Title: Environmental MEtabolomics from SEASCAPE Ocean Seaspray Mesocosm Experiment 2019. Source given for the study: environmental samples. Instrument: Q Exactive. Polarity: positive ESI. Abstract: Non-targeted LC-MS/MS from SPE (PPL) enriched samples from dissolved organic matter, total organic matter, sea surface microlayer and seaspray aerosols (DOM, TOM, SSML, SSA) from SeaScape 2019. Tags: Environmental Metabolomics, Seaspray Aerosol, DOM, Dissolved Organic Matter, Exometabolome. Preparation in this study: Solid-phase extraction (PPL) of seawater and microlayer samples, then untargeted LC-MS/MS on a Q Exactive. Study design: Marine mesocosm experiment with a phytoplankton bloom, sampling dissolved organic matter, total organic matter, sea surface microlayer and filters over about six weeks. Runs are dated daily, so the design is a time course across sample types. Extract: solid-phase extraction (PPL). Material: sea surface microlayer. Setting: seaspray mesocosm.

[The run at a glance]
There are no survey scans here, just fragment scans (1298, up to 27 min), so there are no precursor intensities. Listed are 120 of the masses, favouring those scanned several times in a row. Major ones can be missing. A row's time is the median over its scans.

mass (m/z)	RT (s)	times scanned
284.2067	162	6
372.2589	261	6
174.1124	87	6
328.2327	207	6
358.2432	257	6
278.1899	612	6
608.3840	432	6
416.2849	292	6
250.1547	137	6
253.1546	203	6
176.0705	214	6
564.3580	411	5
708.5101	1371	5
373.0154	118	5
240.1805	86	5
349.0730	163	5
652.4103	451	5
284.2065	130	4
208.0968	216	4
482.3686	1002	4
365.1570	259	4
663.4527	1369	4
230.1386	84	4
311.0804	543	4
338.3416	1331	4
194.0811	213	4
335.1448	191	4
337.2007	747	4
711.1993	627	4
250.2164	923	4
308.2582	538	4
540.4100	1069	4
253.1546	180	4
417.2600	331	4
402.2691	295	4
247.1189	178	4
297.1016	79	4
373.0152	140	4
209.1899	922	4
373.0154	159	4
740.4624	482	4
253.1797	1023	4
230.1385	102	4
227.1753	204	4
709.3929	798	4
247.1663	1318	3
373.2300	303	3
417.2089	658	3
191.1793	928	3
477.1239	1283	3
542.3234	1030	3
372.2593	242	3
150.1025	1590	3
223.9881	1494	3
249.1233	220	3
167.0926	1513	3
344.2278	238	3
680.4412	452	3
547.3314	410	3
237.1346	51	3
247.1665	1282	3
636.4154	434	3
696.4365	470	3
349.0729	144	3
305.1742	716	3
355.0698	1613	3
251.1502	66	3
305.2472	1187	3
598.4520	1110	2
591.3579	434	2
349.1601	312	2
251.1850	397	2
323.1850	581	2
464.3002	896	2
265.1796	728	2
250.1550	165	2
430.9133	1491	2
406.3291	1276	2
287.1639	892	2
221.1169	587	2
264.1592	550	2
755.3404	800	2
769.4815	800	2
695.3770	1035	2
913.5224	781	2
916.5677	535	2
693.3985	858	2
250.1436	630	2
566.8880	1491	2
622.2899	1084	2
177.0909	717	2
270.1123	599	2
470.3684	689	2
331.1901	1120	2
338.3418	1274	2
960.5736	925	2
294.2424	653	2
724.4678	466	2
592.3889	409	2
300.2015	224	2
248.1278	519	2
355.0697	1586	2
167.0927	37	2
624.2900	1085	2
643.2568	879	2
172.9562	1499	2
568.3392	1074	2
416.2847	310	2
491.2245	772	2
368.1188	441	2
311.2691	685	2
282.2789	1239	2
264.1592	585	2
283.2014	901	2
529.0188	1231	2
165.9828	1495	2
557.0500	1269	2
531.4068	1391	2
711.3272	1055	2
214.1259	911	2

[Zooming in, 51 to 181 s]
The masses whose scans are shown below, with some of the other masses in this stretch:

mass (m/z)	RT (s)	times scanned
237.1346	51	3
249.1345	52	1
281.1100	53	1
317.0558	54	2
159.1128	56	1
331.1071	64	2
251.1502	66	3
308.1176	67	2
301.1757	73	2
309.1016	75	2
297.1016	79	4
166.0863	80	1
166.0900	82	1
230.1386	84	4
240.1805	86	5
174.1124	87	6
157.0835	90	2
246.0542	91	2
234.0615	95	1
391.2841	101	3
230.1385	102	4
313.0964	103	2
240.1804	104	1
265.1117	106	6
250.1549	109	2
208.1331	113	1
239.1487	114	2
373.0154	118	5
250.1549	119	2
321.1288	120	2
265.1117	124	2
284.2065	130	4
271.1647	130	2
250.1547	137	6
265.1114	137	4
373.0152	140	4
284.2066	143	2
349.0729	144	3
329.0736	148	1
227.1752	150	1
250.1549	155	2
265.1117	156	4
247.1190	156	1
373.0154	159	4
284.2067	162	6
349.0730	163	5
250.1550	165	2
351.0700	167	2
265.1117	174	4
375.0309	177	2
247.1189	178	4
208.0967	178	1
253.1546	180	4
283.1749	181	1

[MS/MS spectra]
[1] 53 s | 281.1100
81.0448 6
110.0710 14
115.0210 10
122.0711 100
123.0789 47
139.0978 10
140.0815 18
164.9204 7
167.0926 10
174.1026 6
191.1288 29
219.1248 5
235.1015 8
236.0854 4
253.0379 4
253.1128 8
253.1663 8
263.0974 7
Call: Best ion formula, uncertain: C11H18N2NaO5+. This ion alone may not settle the call.

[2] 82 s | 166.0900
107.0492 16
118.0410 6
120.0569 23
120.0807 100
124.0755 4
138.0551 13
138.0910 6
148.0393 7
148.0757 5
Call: No confident formula. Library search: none.

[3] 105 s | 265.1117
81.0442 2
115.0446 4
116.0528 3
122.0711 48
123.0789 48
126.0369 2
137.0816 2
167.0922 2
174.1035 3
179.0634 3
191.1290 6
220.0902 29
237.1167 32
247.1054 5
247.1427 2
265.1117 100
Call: Composition C12H17N4OS+; not identified further. Estimated probability 0.93.
Assigned peaks:
- 81.0442 C4H5N2+
- 116.0528 C5H10NS+
- 122.0711 C6H8N3+
- 123.0789 C6H9N3+•
- 126.0369 C6H8NS+
- 137.0816 C6H9N4+
- 167.0922 C7H11N4O+ (C5H6S lost)
- 179.0634 C9H11N2S+ (C3H6N2O lost)
- 191.1290 C10H15N4+ (C2H2OS lost)
- 220.0902 C11H14N3S+ (CH3NO lost)
- 237.1167 C11H17N4S+ (CO lost)
- 265.1117 C12H17N4OS+ (precursor)

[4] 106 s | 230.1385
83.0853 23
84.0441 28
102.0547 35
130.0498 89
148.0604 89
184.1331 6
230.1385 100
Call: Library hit: O=C(O)CCC(NC1CCCCC1)C(=O)O; C11H19NO4; [M+H]+. No standard was run, so an isomer is possible.
Assigned peaks:
- 83.0853 C6H11+ from *C1CCCCC1
- 84.0441 C4H6NO+
- 102.0547 C4H8NO2+
- 130.0498 C5H8NO3+
- 148.0604 C5H10NO4+ from *NC(CCC(=O)O)C(=O)O
- 184.1331 C10H18NO2+ (CH2O2 lost)
- 230.1385 C11H20NO4+ (precursor)

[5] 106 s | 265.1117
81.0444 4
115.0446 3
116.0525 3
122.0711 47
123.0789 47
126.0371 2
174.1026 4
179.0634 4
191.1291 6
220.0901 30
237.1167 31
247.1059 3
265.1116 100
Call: Composition C12H17N4OS+; not identified further. Estimated probability 0.93.
Assigned peaks:
- 81.0444 C4H5N2+
- 116.0525 C5H10NS+
- 122.0711 C6H8N3+
- 123.0789 C6H9N3+•
- 126.0371 C6H8NS+
- 174.1026 C10H12N3+ (C2H5NOS lost)
- 179.0634 C9H11N2S+ (C3H6N2O lost)
- 191.1291 C10H15N4+ (C2H2OS lost)
- 220.0901 C11H14N3S+ (CH3NO lost)
- 237.1167 C11H17N4S+ (CO lost)
- 265.1116 C12H17N4OS+ (precursor)

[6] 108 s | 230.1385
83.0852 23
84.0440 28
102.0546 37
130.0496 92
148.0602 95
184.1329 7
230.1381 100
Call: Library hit: C(CC(=O)O)C(NC1CCCCC1)C(=O)O; C11H19NO4; [M+H]+.
Assigned peaks:
- 83.0852 C6H11+ from *C1CCCCC1
- 84.0440 C4H6NO+
- 102.0546 C4H8NO2+
- 130.0496 C5H8NO3+
- 148.0602 C5H10NO4+ from *NC(CCC(=O)O)C(=O)O
- 184.1329 C10H18NO2+ (CH2O2 lost)
- 230.1381 C11H20NO4+ (precursor)

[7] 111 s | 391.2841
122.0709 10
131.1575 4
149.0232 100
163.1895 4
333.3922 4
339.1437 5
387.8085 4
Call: Composition C24H39O4+; not identified further. Estimated probability 0.92. Likely class: Benzene and substituted derivatives.
Assigned peaks:
- 149.0232 C8H5O3+
Possible structures for C24H38O4 [M+H]+ (probability):
- Diisooctyl phthalate, CC(C)CCCCCOC(=O)c1ccccc1C(=O)OCCCCCC(C)C (8%)
- Dioctyl Phthalate, CCCCCCCCOC(=O)c1ccccc1C(=O)OCCCCCCCC (7%)
- Di-n-2-propylpentylphthalate, CCCC(CCC)COC(=O)c1ccccc1C(=O)OCC(CCC)CCC (4%)
- not listed (81%)

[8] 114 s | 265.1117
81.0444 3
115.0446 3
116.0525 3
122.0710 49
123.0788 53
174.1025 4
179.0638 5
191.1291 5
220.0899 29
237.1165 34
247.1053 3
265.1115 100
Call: Composition C12H17N4OS+; not identified further. Estimated probability 0.93.
Assigned peaks:
- 81.0444 C4H5N2+
- 116.0525 C5H10NS+
- 122.0710 C6H8N3+
- 123.0788 C6H9N3+•
- 174.1025 C10H12N3+ (C2H5NOS lost)
- 179.0638 C9H11N2S+ (C3H6N2O lost)
- 191.1291 C10H15N4+ (C2H2OS lost)
- 220.0899 C11H14N3S+ (CH3NO lost)
- 237.1165 C11H17N4S+ (CO lost)
- 265.1115 C12H17N4OS+ (precursor)

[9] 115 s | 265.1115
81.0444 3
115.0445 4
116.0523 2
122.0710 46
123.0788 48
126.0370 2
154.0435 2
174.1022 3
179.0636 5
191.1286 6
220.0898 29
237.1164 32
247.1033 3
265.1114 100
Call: Composition C12H17N4OS+; not identified further. Estimated probability 0.93.
Assigned peaks:
- 81.0444 C4H5N2+
- 116.0523 C5H10NS+
- 122.0710 C6H8N3+
- 123.0788 C6H9N3+•
- 126.0370 C6H8NS+
- 154.0435 C6H8N3S+
- 174.1022 C10H12N3+ (C2H5NOS lost)
- 179.0636 C9H11N2S+ (C3H6N2O lost)
- 191.1286 C10H15N4+ (C2H2OS lost)
- 220.0898 C11H14N3S+ (CH3NO lost)
- 237.1164 C11H17N4S+ (CO lost)
- 265.1114 C12H17N4OS+ (precursor)

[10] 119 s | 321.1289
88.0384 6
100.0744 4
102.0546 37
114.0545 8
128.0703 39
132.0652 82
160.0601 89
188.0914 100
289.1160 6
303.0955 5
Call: Ion C12H21N2O8+, likely [M+H]+ of C12H20N2O8; structure open. Estimated probability 1.00. Likely class: Carboxylic acids and derivatives.
Assigned peaks:
- 88.0384 C3H6NO2+
- 102.0546 C4H8NO2+
- 114.0545 C5H8NO2+
- 128.0703 C6H10NO2+
- 132.0652 C5H10NO3+
- 160.0601 C6H10NO4+
- 188.0914 C8H14NO4+

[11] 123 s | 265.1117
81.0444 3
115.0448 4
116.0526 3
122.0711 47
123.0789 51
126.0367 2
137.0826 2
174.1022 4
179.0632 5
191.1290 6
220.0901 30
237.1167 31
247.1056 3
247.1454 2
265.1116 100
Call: Composition C12H17N4OS+; not identified further. Estimated probability 0.93.
Assigned peaks:
- 81.0444 C4H5N2+
- 116.0526 C5H10NS+
- 122.0711 C6H8N3+
- 123.0789 C6H9N3+•
- 126.0367 C6H8NS+
- 137.0826 C6H9N4+
- 174.1022 C10H12N3+ (C2H5NOS lost)
- 179.0632 C9H11N2S+ (C3H6N2O lost)
- 191.1290 C10H15N4+ (C2H2OS lost)
- 220.0901 C11H14N3S+ (CH3NO lost)
- 237.1167 C11H17N4S+ (CO lost)
- 265.1116 C12H17N4OS+ (precursor)

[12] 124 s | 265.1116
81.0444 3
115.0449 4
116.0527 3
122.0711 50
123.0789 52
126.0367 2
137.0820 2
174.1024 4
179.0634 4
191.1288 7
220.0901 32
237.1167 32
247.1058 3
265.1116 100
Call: Composition C12H17N4OS+; not identified further. Estimated probability 0.93.
Assigned peaks:
- 81.0444 C4H5N2+
- 116.0527 C5H10NS+
- 122.0711 C6H8N3+
- 123.0789 C6H9N3+•
- 126.0367 C6H8NS+
- 137.0820 C6H9N4+
- 174.1024 C10H12N3+ (C2H5NOS lost)
- 179.0634 C9H11N2S+ (C3H6N2O lost)
- 191.1288 C10H15N4+ (C2H2OS lost)
- 220.0901 C11H14N3S+ (CH3NO lost)
- 237.1167 C11H17N4S+ (CO lost)
- 265.1116 C12H17N4OS+ (precursor)

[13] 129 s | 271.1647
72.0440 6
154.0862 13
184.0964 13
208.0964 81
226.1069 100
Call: Ion C13H23N2O4+, likely [M+H]+ of C13H22N2O4; structure open. Estimated probability 0.76.
Assigned peaks:
- 72.0440 C3H6NO+
- 154.0862 C8H12NO2+
- 184.0964 C9H14NO3+ (C4H9NO lost)
- 208.0964 C11H14NO3+
- 226.1069 C11H16NO4+ (C2H7N lost)

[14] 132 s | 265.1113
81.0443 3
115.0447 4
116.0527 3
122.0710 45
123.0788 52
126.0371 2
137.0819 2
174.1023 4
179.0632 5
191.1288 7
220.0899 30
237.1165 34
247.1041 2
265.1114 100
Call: Composition C12H17N4OS+; not identified further. Estimated probability 0.93.
Assigned peaks:
- 81.0443 C4H5N2+
- 116.0527 C5H10NS+
- 122.0710 C6H8N3+
- 123.0788 C6H9N3+•
- 126.0371 C6H8NS+
- 137.0819 C6H9N4+
- 174.1023 C10H12N3+ (C2H5NOS lost)
- 179.0632 C9H11N2S+ (C3H6N2O lost)
- 191.1288 C10H15N4+ (C2H2OS lost)
- 220.0899 C11H14N3S+ (CH3NO lost)
- 237.1165 C11H17N4S+ (CO lost)
- 265.1114 C12H17N4OS+ (precursor)

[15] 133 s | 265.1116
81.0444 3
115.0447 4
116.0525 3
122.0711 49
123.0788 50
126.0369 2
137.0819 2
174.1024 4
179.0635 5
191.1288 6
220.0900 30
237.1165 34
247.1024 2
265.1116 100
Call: Composition C12H17N4OS+; not identified further. Estimated probability 0.93.
Assigned peaks:
- 81.0444 C4H5N2+
- 116.0525 C5H10NS+
- 122.0711 C6H8N3+
- 123.0788 C6H9N3+•
- 126.0369 C6H8NS+
- 137.0819 C6H9N4+
- 174.1024 C10H12N3+ (C2H5NOS lost)
- 179.0635 C9H11N2S+ (C3H6N2O lost)
- 191.1288 C10H15N4+ (C2H2OS lost)
- 220.0900 C11H14N3S+ (CH3NO lost)
- 237.1165 C11H17N4S+ (CO lost)
- 265.1116 C12H17N4OS+ (precursor)

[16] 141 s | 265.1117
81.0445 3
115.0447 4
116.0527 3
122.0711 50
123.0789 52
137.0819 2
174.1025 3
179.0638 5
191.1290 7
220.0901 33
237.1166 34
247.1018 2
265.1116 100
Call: Composition C12H17N4OS+; not identified further. Estimated probability 0.93.
Assigned peaks:
- 81.0445 C4H5N2+
- 116.0527 C5H10NS+
- 122.0711 C6H8N3+
- 123.0789 C6H9N3+•
- 137.0819 C6H9N4+
- 174.1025 C10H12N3+ (C2H5NOS lost)
- 179.0638 C9H11N2S+ (C3H6N2O lost)
- 191.1290 C10H15N4+ (C2H2OS lost)
- 220.0901 C11H14N3S+ (CH3NO lost)
- 237.1166 C11H17N4S+ (CO lost)
- 247.1018 C12H15N4S+ (H2O lost)
- 265.1116 C12H17N4OS+ (precursor)

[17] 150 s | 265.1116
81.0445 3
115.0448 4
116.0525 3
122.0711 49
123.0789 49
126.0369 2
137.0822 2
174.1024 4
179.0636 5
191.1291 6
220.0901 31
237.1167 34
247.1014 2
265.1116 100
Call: Composition C12H17N4OS+; not identified further. Estimated probability 0.93.
Assigned peaks:
- 81.0445 C4H5N2+
- 116.0525 C5H10NS+
- 122.0711 C6H8N3+
- 123.0789 C6H9N3+•
- 126.0369 C6H8NS+
- 137.0822 C6H9N4+
- 174.1024 C10H12N3+ (C2H5NOS lost)
- 179.0636 C9H11N2S+ (C3H6N2O lost)
- 191.1291 C10H15N4+ (C2H2OS lost)
- 220.0901 C11H14N3S+ (CH3NO lost)
- 237.1167 C11H17N4S+ (CO lost)
- 247.1014 C12H15N4S+ (H2O lost)
- 265.1116 C12H17N4OS+ (precursor)

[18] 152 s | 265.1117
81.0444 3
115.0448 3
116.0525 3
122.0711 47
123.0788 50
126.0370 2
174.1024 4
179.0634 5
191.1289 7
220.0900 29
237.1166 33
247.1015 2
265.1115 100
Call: Composition C12H17N4OS+; not identified further. Estimated probability 0.93.
Assigned peaks:
- 81.0444 C4H5N2+
- 116.0525 C5H10NS+
- 122.0711 C6H8N3+
- 123.0788 C6H9N3+•
- 126.0370 C6H8NS+
- 174.1024 C10H12N3+ (C2H5NOS lost)
- 179.0634 C9H11N2S+ (C3H6N2O lost)
- 191.1289 C10H15N4+ (C2H2OS lost)
- 220.0900 C11H14N3S+ (CH3NO lost)
- 237.1166 C11H17N4S+ (CO lost)
- 247.1015 C12H15N4S+ (H2O lost)
- 265.1115 C12H17N4OS+ (precursor)

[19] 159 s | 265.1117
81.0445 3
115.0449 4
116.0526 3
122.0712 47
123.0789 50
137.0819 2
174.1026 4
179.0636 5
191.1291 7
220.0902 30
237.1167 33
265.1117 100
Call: Composition C12H17N4OS+; not identified further. Estimated probability 0.93.
Assigned peaks:
- 81.0445 C4H5N2+
- 116.0526 C5H10NS+
- 122.0712 C6H8N3+
- 123.0789 C6H9N3+•
- 137.0819 C6H9N4+
- 174.1026 C10H12N3+ (C2H5NOS lost)
- 179.0636 C9H11N2S+ (C3H6N2O lost)
- 191.1291 C10H15N4+ (C2H2OS lost)
- 220.0902 C11H14N3S+ (CH3NO lost)
- 237.1167 C11H17N4S+ (CO lost)
- 265.1117 C12H17N4OS+ (precursor)

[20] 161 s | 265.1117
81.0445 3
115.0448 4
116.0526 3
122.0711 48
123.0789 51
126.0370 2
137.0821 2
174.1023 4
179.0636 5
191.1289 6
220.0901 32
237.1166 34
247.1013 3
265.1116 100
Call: Composition C12H17N4OS+; not identified further. Estimated probability 0.93.
Assigned peaks:
- 81.0445 C4H5N2+
- 116.0526 C5H10NS+
- 122.0711 C6H8N3+
- 123.0789 C6H9N3+•
- 126.0370 C6H8NS+
- 137.0821 C6H9N4+
- 174.1023 C10H12N3+ (C2H5NOS lost)
- 179.0636 C9H11N2S+ (C3H6N2O lost)
- 191.1289 C10H15N4+ (C2H2OS lost)
- 220.0901 C11H14N3S+ (CH3NO lost)
- 237.1166 C11H17N4S+ (CO lost)
- 247.1013 C12H15N4S+ (H2O lost)
- 265.1116 C12H17N4OS+ (precursor)

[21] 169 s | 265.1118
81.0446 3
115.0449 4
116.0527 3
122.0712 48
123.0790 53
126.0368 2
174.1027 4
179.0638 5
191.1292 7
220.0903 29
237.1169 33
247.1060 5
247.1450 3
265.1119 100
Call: Composition C12H17N4OS+; not identified further. Estimated probability 0.93.
Assigned peaks:
- 81.0446 C4H5N2+
- 116.0527 C5H10NS+
- 122.0712 C6H8N3+
- 123.0790 C6H9N3+•
- 126.0368 C6H8NS+
- 174.1027 C10H12N3+ (C2H5NOS lost)
- 179.0638 C9H11N2S+ (C3H6N2O lost)
- 191.1292 C10H15N4+ (C2H2OS lost)
- 220.0903 C11H14N3S+ (CH3NO lost)
- 237.1169 C11H17N4S+ (CO lost)
- 265.1119 C12H17N4OS+ (precursor)

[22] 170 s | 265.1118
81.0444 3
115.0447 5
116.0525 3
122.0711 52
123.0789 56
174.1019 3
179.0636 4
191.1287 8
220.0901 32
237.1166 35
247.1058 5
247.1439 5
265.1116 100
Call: Composition C12H17N4OS+; not identified further. Estimated probability 0.93.
Assigned peaks:
- 81.0444 C4H5N2+
- 116.0525 C5H10NS+
- 122.0711 C6H8N3+
- 123.0789 C6H9N3+•
- 174.1019 C10H12N3+ (C2H5NOS lost)
- 179.0636 C9H11N2S+ (C3H6N2O lost)
- 191.1287 C10H15N4+ (C2H2OS lost)
- 220.0901 C11H14N3S+ (CH3NO lost)
- 237.1166 C11H17N4S+ (CO lost)
- 265.1116 C12H17N4OS+ (precursor)

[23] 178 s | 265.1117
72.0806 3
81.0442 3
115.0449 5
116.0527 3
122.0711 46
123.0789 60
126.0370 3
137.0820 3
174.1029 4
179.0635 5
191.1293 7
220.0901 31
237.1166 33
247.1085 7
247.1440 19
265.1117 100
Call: Composition C12H17N4OS+; not identified further. Estimated probability 0.93.
Assigned peaks:
- 72.0806 C4H10N+
- 81.0442 C4H5N2+
- 116.0527 C5H10NS+
- 122.0711 C6H8N3+
- 123.0789 C6H9N3+•
- 126.0370 C6H8NS+
- 137.0820 C6H9N4+
- 174.1029 C10H12N3+ (C2H5NOS lost)
- 179.0635 C9H11N2S+ (C3H6N2O lost)
- 191.1293 C10H15N4+ (C2H2OS lost)
- 220.0901 C11H14N3S+ (CH3NO lost)
- 237.1166 C11H17N4S+ (CO lost)
- 265.1117 C12H17N4OS+ (precursor)

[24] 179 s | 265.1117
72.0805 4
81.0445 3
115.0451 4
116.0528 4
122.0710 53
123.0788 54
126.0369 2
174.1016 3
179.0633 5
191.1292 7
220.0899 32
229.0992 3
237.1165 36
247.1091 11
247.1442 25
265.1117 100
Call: Composition C12H17N4OS+; not identified further. Estimated probability 0.93.
Assigned peaks:
- 72.0805 C4H10N+
- 81.0445 C4H5N2+
- 116.0528 C5H10NS+
- 122.0710 C6H8N3+
- 123.0788 C6H9N3+•
- 126.0369 C6H8NS+
- 174.1016 C10H12N3+ (C2H5NOS lost)
- 179.0633 C9H11N2S+ (C3H6N2O lost)
- 191.1292 C10H15N4+ (C2H2OS lost)
- 220.0899 C11H14N3S+ (CH3NO lost)
- 237.1165 C11H17N4S+ (CO lost)
- 265.1117 C12H17N4OS+ (precursor)

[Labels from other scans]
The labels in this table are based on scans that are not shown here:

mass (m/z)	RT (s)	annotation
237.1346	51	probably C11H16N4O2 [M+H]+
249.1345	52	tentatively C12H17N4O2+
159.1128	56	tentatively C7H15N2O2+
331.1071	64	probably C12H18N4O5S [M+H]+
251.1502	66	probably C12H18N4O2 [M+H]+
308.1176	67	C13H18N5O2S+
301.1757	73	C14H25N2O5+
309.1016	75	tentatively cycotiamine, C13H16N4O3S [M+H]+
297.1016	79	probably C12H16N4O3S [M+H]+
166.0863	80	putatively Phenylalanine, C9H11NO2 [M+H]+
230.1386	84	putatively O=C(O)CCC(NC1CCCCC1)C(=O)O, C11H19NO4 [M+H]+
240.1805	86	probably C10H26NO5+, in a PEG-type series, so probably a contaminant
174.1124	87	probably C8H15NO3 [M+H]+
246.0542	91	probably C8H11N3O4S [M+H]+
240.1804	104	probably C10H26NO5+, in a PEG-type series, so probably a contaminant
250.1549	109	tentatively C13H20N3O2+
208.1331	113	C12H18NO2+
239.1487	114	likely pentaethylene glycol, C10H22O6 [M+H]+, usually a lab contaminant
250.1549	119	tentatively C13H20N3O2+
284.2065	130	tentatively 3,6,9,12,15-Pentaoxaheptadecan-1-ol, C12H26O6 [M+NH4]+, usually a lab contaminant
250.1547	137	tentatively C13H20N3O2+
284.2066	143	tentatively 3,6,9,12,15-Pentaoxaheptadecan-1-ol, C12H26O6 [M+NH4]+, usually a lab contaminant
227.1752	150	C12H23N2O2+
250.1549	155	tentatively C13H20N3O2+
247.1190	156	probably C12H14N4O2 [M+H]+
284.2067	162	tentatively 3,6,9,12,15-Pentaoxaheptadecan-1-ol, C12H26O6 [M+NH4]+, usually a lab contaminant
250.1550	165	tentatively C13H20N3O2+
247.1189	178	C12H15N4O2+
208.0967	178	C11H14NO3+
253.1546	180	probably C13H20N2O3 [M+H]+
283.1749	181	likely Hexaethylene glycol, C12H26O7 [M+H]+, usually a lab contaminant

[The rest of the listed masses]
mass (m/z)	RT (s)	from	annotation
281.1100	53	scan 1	tentatively C11H18N2NaO5+
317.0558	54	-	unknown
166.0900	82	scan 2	unknown
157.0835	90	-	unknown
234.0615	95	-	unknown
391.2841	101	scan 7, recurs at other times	C24H39O4+ (perhaps background, or a peak's tail)
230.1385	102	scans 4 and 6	putatively O=C(O)CCC(NC1CCCCC1)C(=O)O, C11H19NO4 [M+H]+
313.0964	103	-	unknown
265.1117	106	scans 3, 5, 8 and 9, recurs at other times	C12H17N4OS+ (perhaps background, or a peak's tail)
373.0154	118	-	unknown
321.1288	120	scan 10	probably C12H20N2O8 [M+H]+
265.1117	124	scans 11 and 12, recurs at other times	C12H17N4OS+ (perhaps background, or a peak's tail)
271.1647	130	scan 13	probably C13H22N2O4 [M+H]+
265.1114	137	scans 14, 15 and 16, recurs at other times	C12H17N4OS+ (perhaps background, or a peak's tail)
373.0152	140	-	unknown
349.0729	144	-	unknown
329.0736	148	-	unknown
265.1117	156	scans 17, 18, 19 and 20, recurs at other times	C12H17N4OS+ (perhaps background, or a peak's tail)
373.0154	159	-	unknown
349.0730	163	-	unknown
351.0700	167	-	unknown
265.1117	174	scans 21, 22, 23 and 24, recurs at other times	C12H17N4OS+ (perhaps background, or a peak's tail)
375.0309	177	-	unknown